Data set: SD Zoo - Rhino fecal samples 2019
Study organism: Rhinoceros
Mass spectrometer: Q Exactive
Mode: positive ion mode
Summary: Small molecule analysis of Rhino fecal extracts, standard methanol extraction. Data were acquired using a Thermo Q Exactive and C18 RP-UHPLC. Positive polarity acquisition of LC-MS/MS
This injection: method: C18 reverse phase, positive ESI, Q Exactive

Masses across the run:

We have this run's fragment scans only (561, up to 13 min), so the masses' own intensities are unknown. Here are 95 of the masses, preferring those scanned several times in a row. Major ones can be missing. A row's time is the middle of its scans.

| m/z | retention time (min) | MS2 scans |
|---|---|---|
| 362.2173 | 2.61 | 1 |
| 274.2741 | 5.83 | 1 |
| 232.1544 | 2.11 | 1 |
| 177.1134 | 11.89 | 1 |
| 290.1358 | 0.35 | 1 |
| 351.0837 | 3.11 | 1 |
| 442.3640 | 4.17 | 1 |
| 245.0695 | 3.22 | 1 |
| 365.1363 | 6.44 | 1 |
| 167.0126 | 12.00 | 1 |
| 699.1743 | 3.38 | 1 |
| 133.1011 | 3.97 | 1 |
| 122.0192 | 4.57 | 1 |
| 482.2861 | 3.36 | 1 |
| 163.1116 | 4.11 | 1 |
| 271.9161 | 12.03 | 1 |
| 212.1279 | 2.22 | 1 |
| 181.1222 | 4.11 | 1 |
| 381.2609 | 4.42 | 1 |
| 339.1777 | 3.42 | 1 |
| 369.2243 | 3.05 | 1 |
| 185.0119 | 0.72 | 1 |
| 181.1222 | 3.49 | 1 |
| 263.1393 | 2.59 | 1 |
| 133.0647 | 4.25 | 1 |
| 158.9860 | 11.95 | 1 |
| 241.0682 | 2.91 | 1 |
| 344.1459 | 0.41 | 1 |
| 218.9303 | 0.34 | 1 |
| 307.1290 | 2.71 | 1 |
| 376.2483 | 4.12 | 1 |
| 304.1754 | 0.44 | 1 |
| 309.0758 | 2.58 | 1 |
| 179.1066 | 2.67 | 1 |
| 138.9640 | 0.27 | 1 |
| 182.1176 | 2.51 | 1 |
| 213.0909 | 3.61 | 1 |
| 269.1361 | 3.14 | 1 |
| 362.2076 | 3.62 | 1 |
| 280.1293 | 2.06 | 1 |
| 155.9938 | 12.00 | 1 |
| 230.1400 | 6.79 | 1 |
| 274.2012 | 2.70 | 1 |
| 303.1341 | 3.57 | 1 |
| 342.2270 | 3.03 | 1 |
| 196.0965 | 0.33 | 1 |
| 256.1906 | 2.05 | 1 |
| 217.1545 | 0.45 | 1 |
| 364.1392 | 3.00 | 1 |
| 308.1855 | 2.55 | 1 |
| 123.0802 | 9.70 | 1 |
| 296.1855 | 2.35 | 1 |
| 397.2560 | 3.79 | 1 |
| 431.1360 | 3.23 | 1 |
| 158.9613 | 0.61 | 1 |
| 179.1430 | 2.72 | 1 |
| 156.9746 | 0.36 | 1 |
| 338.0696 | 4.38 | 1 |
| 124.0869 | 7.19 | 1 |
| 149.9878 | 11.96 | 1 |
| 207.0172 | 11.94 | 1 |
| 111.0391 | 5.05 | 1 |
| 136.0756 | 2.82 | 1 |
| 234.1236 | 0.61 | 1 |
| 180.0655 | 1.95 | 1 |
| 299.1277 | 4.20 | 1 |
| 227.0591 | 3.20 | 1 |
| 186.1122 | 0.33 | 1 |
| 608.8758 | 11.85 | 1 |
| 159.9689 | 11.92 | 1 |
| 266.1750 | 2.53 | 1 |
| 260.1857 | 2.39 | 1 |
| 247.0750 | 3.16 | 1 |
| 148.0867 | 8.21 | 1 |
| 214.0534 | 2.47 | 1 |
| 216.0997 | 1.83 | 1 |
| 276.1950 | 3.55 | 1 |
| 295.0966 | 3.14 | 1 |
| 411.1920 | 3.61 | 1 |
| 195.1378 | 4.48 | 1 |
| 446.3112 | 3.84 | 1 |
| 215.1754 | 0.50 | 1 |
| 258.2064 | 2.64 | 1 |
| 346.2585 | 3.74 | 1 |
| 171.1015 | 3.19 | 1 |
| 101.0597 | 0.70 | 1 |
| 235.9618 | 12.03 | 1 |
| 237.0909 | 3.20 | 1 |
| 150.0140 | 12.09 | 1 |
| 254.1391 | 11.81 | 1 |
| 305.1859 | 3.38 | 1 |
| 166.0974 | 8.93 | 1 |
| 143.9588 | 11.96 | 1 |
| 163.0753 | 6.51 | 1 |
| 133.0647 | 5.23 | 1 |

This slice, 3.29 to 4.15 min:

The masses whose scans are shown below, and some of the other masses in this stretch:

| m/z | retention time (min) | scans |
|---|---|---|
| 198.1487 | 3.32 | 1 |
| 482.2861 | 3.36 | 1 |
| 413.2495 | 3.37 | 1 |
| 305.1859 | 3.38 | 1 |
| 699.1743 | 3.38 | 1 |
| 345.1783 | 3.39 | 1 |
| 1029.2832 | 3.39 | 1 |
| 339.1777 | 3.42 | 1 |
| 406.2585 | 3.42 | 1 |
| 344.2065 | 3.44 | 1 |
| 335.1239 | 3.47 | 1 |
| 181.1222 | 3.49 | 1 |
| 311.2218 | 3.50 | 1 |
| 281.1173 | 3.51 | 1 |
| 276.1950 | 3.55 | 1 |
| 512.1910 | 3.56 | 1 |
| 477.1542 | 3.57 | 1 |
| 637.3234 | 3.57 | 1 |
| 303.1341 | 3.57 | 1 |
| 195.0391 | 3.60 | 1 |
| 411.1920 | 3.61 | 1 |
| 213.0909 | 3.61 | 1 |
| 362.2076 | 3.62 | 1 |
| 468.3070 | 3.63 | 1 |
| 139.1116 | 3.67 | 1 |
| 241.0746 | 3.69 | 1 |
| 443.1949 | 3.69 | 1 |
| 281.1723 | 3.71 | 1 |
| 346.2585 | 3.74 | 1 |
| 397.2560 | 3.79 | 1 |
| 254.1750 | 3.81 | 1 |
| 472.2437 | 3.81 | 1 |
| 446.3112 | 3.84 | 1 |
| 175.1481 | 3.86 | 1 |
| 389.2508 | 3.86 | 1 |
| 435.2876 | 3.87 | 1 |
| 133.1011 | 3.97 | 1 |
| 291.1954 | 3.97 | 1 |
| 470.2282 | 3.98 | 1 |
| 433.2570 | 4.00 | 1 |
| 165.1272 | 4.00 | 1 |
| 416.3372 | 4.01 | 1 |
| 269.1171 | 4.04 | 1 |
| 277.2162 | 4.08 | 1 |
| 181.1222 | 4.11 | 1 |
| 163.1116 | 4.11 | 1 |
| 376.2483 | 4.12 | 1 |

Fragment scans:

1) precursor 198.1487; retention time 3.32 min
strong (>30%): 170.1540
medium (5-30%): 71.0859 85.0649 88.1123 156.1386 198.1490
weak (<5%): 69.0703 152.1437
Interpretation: The ion is C11H20NO2+.
Peak formulas, by exact mass: 69.0703 C5H9+ | 71.0859 C5H11+ | 85.0649 C5H9O+ | 88.1123 C5H14N+ | 152.1437 C10H18N+ loss of CH2O2 | 156.1386 C9H18NO+ loss of C2H2O | 170.1540 C10H20NO+ loss of CO | 198.1490 C11H20NO2+ precursor

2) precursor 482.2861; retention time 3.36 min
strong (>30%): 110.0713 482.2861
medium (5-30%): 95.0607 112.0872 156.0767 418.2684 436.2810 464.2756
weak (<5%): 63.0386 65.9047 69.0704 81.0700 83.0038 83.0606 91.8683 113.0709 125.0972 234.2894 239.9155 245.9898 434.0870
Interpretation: Ion C24H40N3O7+, likely [M+H]+ of C24H39N3O7; structure open. Likely class: Carboxylic acids and derivatives.
Peak formulas, by exact mass: 69.0704 C5H9+ | 81.0700 C6H9+ | 83.0606 C4H7N2+ | 95.0607 C5H7N2+ | 110.0713 C5H8N3+ | 112.0872 C5H10N3+ | 113.0709 C5H9N2O+ | 156.0767 C6H10N3O2+ | 436.2810 C23H38N3O5+ loss of CH2O2 | 464.2756 C24H38N3O6+ loss of H2O | 482.2861 C24H40N3O7+ precursor

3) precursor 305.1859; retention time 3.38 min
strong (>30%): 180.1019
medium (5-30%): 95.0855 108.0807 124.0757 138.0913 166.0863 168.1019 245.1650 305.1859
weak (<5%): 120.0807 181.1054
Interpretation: The ion is C17H25N2O3+.
Peak formulas, by exact mass: 95.0855 C7H11+ | 108.0807 C7H10N+ | 120.0807 C8H10N+ | 124.0757 C7H10NO+ | 138.0913 C8H12NO+ | 166.0863 C9H12NO2+ | 168.1019 C9H14NO2+ | 180.1019 C10H14NO2+ | 245.1650 C15H21N2O+ loss of C2H4O2 | 305.1859 C17H25N2O3+ precursor

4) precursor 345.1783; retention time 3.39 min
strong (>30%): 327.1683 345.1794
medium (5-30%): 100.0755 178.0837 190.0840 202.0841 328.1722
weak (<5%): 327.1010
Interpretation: Mass differences fit H2O to 327.1683. Small ions: 100.0755 C5H10NO+. Candidate ion formulas, none certain: C17H26N2NaO4+, score 0.26.

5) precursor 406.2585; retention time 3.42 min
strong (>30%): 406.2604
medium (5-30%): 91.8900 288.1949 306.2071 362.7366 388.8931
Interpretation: The ion is C23H36NO5+.
Peak formulas, by exact mass: 288.1949 C18H26NO2+ | 306.2071 C18H28NO3+ | 406.2604 C23H36NO5+ precursor

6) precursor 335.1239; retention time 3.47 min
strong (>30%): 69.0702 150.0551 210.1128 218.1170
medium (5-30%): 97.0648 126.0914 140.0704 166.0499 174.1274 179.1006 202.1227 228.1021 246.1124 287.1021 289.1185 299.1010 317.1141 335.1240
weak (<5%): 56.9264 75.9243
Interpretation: The ion is C16H19N2O6+.
Peak formulas, by exact mass: 69.0702 C5H9+ | 97.0648 C6H9O+ | 126.0914 C7H12NO+ | 140.0704 C7H10NO2+ | 150.0551 C8H8NO2+ | 166.0499 C8H8NO3+ | 174.1274 C12H16N+ | 202.1227 C13H16NO+ | 210.1128 C11H16NO3+ | 218.1170 C13H16NO2+ | 228.1021 C14H14NO2+ | 246.1124 C14H16NO3+ loss of C2H3NO3 | 287.1021 C15H15N2O4+ loss of CH4O2 | 289.1185 C15H17N2O4+ loss of CH2O2 | 317.1141 C16H17N2O5+ loss of H2O | 335.1240 C16H19N2O6+ precursor

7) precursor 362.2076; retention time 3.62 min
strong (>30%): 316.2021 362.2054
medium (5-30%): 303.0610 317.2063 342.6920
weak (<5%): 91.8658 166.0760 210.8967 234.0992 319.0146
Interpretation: The ion is C19H28N3O4+. This ion alone may not settle the call.
Peak formulas, by exact mass: 316.2021 C18H26N3O2+ loss of CH2O2 | 362.2054 C19H28N3O4+ precursor

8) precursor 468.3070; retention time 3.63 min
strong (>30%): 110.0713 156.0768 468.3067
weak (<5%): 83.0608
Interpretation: The ion is C24H42N3O6+.
Peak formulas, by exact mass: 83.0608 C4H7N2+ | 110.0713 C5H8N3+ | 156.0768 C6H10N3O2+ | 468.3067 C24H42N3O6+ precursor

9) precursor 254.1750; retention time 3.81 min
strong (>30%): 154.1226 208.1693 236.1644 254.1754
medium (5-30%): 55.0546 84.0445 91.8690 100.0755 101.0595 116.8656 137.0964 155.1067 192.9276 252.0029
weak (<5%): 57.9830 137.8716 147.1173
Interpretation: Ion C14H24NO3+, likely [M+H]+ of C14H23NO3; structure open.
Peak formulas, by exact mass: 55.0546 C4H7+ | 84.0445 C4H6NO+ | 100.0755 C5H10NO+ | 101.0595 C5H9O2+ | 137.0964 C9H13O+ | 147.1173 C11H15+ | 154.1226 C9H16NO+ | 155.1067 C9H15O2+ loss of C5H9NO | 208.1693 C13H22NO+ loss of CH2O2 | 236.1644 C14H22NO2+ loss of H2O | 254.1754 C14H24NO3+ precursor

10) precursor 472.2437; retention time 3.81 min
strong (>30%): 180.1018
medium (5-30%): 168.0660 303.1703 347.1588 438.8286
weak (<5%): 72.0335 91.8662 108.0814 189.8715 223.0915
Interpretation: Best ion formula, uncertain: C25H34N3O6+. This ion alone may not settle the call.
Peak formulas, by exact mass: 108.0814 C7H10N+ | 168.0660 C8H10NO3+ | 180.1018 C10H14NO2+ | 223.0915 C7H15N2O6+ | 303.1703 C17H23N2O3+

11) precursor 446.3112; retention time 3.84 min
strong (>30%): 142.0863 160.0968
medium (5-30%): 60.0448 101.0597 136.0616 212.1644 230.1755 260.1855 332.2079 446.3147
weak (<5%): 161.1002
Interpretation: Best ion formula, uncertain: C23H44NO7+.
Peak formulas, by exact mass: 60.0448 C2H6NO+ | 101.0597 C5H9O2+ | 142.0863 C7H12NO2+ | 160.0968 C7H14NO3+ | 212.1644 C12H22NO2+ | 230.1755 C12H24NO3+ | 260.1855 C13H26NO4+ | 446.3147 C23H44NO7+ precursor
Possible structures for C23H43NO7 [M+H]+ (probability): 0.33 CCC1CCC(C)C(OC2C(C)CC(C)C(OC3OCC(C)(O)C(NC)C3O)C2O)O1 | 0.67 other

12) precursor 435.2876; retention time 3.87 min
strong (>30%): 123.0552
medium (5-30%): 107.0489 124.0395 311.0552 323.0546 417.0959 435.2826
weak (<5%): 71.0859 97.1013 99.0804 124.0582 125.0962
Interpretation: Best ion formula, uncertain: C27H40NaO3+. This ion alone may not settle the call. Much of the strong signal is not assigned to this ion.

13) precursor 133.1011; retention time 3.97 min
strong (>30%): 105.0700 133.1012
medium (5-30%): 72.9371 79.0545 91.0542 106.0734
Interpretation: The ion is C10H13+.
Peak formulas, by exact mass: 79.0545 C6H7+ loss of C4H6 | 91.0542 C7H7+ loss of C3H6 | 105.0700 C8H9+ loss of C2H4 | 133.1012 C10H13+ precursor

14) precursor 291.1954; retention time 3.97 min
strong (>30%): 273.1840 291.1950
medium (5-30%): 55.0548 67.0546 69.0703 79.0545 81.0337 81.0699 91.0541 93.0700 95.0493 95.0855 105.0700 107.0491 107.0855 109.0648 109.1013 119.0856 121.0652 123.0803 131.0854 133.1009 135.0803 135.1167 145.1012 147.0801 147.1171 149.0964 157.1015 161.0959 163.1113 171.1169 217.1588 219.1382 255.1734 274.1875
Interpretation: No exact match. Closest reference: FA 18:4;O ([M+H]+ 293.2111), shifted by -2.0157 (-H2). (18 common, 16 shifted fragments) Formula C18H26O3, [M+H]+. Most simply two fewer hydrogens (one more ring or double bond), position undetermined. The link is tentative.
Peak formulas, by exact mass: 55.0548 C4H7+ | 67.0546 C5H7+ | 69.0703 C5H9+ | 79.0545 C6H7+ | 81.0337 C5H5O+ | 81.0699 C6H9+ | 91.0541 C7H7+ | 93.0700 C7H9+ | 95.0493 C6H7O+ | 95.0855 C7H11+ | 105.0700 C8H9+ | 107.0491 C7H7O+ | 107.0855 C8H11+ | 109.0648 C7H9O+ | 109.1013 C8H13+ | 119.0856 C9H11+ | 121.0652 C8H9O+ | 123.0803 C8H11O+ | 131.0854 C10H11+ | 133.1009 C10H13+ | 135.0803 C9H11O+ | 135.1167 C10H15+ | 145.1012 C11H13+ | 147.0801 C10H11O+ | 147.1171 C11H15+ | 149.0964 C10H13O+ | 157.1015 C12H13+ | 161.0959 C11H13O+ | 163.1113 C11H15O+ | 171.1169 C13H15+ | 255.1734 C18H23O+ loss of 2 H2O | 273.1840 C18H25O2+ loss of H2O | 291.1950 C18H27O3+ precursor

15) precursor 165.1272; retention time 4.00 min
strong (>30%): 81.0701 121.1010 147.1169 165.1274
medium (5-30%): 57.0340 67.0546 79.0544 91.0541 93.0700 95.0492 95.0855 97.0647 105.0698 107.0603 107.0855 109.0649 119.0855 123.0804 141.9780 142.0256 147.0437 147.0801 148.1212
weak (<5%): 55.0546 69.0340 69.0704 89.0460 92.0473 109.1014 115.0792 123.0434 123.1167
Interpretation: The ion is C11H17O+. Likely class: Organooxygen compounds.
Peak formulas, by exact mass: 55.0546 C4H7+ | 57.0340 C3H5O+ | 67.0546 C5H7+ loss of C6H10O | 69.0340 C4H5O+ loss of C7H12 | 69.0704 C5H9+ loss of C6H8O | 79.0544 C6H7+ loss of C5H10O | 81.0701 C6H9+ loss of C5H8O | 91.0541 C7H7+ loss of C4H10O | 93.0700 C7H9+ loss of C4H8O | 95.0492 C6H7O+ loss of C5H10 | 95.0855 C7H11+ loss of C4H6O | 97.0647 C6H9O+ loss of C5H8 | 105.0698 C8H9+ loss of C3H8O | 107.0855 C8H11+ loss of C3H6O | 109.0649 C7H9O+ loss of C4H8 | 109.1014 C8H13+ loss of C3H4O | 119.0855 C9H11+ loss of C2H6O | 121.1010 C9H13+ loss of C2H4O | 123.0804 C8H11O+ loss of C3H6 | 123.1167 C9H15+ loss of C2H2O | 147.1169 C11H15+ loss of H2O | 165.1274 C11H17O+ precursor

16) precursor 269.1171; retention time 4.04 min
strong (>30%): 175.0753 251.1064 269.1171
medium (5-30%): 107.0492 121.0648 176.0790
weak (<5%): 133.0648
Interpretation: The ion is C17H17O3+.
Peak formulas, by exact mass: 107.0492 C7H7O+ | 121.0648 C8H9O+ | 133.0648 C9H9O+ | 175.0753 C11H11O2+ loss of C6H6O | 251.1064 C17H15O2+ loss of H2O | 269.1171 C17H17O3+ precursor

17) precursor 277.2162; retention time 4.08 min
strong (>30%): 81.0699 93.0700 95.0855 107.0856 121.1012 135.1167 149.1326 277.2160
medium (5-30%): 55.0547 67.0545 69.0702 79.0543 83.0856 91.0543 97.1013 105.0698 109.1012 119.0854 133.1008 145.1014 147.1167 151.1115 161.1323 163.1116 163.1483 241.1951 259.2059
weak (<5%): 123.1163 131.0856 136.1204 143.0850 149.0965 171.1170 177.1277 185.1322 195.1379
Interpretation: The ion is C18H29O2+.
Peak formulas, by exact mass: 55.0547 C4H7+ | 67.0545 C5H7+ | 69.0702 C5H9+ | 79.0543 C6H7+ | 81.0699 C6H9+ | 83.0856 C6H11+ | 91.0543 C7H7+ | 93.0700 C7H9+ | 95.0855 C7H11+ | 97.1013 C7H13+ | 105.0698 C8H9+ | 107.0856 C8H11+ | 109.1012 C8H13+ | 119.0854 C9H11+ | 121.1012 C9H13+ | 123.1163 C9H15+ | 131.0856 C10H11+ | 133.1008 C10H13+ | 135.1167 C10H15+ | 143.0850 C11H11+ | 145.1014 C11H13+ | 147.1167 C11H15+ | 149.0965 C10H13O+ | 149.1326 C11H17+ | 151.1115 C10H15O+ | 161.1323 C12H17+ | 163.1116 C11H15O+ | 163.1483 C12H19+ | 177.1277 C12H17O+ | 195.1379 C12H19O2+ loss of C6H10 | 241.1951 C18H25+ loss of 2 H2O | 259.2059 C18H27O+ loss of H2O | 277.2160 C18H29O2+ precursor

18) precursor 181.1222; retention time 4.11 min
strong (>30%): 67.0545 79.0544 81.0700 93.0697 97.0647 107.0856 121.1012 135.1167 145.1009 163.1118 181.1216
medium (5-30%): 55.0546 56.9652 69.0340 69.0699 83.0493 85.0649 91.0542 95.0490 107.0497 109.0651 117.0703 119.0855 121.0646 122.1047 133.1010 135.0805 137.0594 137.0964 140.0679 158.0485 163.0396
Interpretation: Ion C11H17O2+, likely [M+H]+ of C11H16O2; structure open.
Peak formulas, by exact mass: 55.0546 C4H7+ | 67.0545 C5H7+ | 69.0340 C4H5O+ | 69.0699 C5H9+ | 79.0544 C6H7+ | 81.0700 C6H9+ | 83.0493 C5H7O+ loss of C6H10O | 85.0649 C5H9O+ loss of C6H8O | 91.0542 C7H7+ loss of C4H10O2 | 93.0697 C7H9+ loss of C4H8O2 | 95.0490 C6H7O+ loss of C5H10O | 97.0647 C6H9O+ loss of C5H8O | 107.0497 C7H7O+ loss of C4H10O | 107.0856 C8H11+ loss of C3H6O2 | 109.0651 C7H9O+ loss of C4H8O | 117.0703 C9H9+ | 119.0855 C9H11+ loss of C2H6O2 | 121.0646 C8H9O+ loss of C3H8O | 121.1012 C9H13+ loss of C2H4O2 | 133.1010 C10H13+ loss of CH4O2 | 135.0805 C9H11O+ loss of C2H6O | 135.1167 C10H15+ loss of CH2O2 | 137.0594 C8H9O2+ loss of C3H8 | 137.0964 C9H13O+ loss of C2H4O | 145.1009 C11H13+ loss of 2 H2O | 163.1118 C11H15O+ loss of H2O | 181.1216 C11H17O2+ precursor

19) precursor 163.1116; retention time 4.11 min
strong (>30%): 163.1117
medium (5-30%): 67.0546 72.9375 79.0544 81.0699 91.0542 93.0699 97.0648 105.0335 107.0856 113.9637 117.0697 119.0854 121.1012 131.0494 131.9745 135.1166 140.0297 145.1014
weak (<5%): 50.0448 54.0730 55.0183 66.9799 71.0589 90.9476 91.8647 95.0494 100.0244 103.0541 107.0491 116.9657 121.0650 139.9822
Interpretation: Elutes with scan 18, and together they fit one molecule, C11H16O2, as [M+H]+ there and [M+H-H2O]+ here. The ion is then C11H15O+.
Peak formulas, by exact mass: 55.0183 C3H3O+ | 67.0546 C5H7+ loss of C6H8O | 79.0544 C6H7+ loss of C5H8O | 81.0699 C6H9+ loss of C5H6O | 91.0542 C7H7+ loss of C4H8O | 93.0699 C7H9+ loss of C4H6O | 95.0494 C6H7O+ loss of C5H8 | 97.0648 C6H9O+ loss of C5H6 | 103.0541 C8H7+ loss of C3H8O | 105.0335 C7H5O+ loss of C4H10 | 107.0491 C7H7O+ loss of C4H8 | 107.0856 C8H11+ loss of C3H4O | 117.0697 C9H9+ loss of C2H6O | 119.0854 C9H11+ loss of C2H4O | 121.0650 C8H9O+ loss of C3H6 | 121.1012 C9H13+ loss of C2H2O | 135.1166 C10H15+ loss of CO | 145.1014 C11H13+ loss of H2O | 163.1117 C11H15O+ precursor

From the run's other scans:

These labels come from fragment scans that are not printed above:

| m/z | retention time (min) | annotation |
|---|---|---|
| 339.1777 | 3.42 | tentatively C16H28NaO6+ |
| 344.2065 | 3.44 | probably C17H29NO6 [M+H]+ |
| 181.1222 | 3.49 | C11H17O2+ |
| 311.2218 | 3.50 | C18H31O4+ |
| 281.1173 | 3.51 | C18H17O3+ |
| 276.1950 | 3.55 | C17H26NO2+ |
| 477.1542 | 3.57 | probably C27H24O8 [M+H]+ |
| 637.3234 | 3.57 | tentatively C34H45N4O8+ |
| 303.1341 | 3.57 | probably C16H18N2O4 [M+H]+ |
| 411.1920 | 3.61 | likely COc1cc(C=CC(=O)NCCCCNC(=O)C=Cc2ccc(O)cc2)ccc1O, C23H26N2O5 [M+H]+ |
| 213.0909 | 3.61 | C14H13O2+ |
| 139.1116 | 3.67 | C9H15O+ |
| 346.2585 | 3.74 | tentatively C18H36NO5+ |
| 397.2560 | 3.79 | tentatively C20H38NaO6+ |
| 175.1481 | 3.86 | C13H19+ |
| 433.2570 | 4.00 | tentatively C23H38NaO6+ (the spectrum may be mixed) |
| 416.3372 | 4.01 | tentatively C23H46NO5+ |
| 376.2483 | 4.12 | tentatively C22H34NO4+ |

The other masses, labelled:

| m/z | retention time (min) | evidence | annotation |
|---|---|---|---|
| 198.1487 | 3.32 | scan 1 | C11H20NO2+ |
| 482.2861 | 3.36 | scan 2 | probably C24H39N3O7 [M+H]+ |
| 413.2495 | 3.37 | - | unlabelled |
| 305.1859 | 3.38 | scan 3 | C17H25N2O3+ |
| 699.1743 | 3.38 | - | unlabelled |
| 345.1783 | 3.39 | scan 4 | unlabelled |
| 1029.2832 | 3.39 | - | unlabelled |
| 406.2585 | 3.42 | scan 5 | C23H36NO5+ |
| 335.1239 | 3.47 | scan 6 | C16H19N2O6+ |
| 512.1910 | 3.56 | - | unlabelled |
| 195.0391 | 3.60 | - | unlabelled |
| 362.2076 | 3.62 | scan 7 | probably C19H28N3O4+ |
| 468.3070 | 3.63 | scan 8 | C24H42N3O6+ |
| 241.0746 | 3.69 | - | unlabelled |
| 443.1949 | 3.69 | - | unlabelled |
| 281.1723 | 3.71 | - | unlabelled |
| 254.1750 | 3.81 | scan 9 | probably C14H23NO3 [M+H]+ |
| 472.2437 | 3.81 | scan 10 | tentatively C25H34N3O6+ |
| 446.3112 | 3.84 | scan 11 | tentatively C23H44NO7+ |
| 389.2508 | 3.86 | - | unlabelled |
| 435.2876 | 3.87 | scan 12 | tentatively C27H40NaO3+ (the spectrum may be mixed) |
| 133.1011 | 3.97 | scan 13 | C10H13+ |
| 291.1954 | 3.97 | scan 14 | probably C18H26O3 [M+H]+ |
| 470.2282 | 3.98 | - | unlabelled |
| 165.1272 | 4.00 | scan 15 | C11H17O+ |
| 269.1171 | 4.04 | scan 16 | C17H17O3+ |
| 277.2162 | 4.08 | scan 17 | C18H29O2+ |
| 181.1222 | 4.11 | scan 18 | probably C11H16O2 [M+H]+ |
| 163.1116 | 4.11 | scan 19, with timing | probably [M+H-H2O]+ of the molecule that gives 181.1222 (C11H16O2) |

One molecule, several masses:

- At 4.11 min, 2 masses probably come from one molecule, C11H16O2: 181.1222 [M+H]+ and 163.1116 [M+H-H2O]+.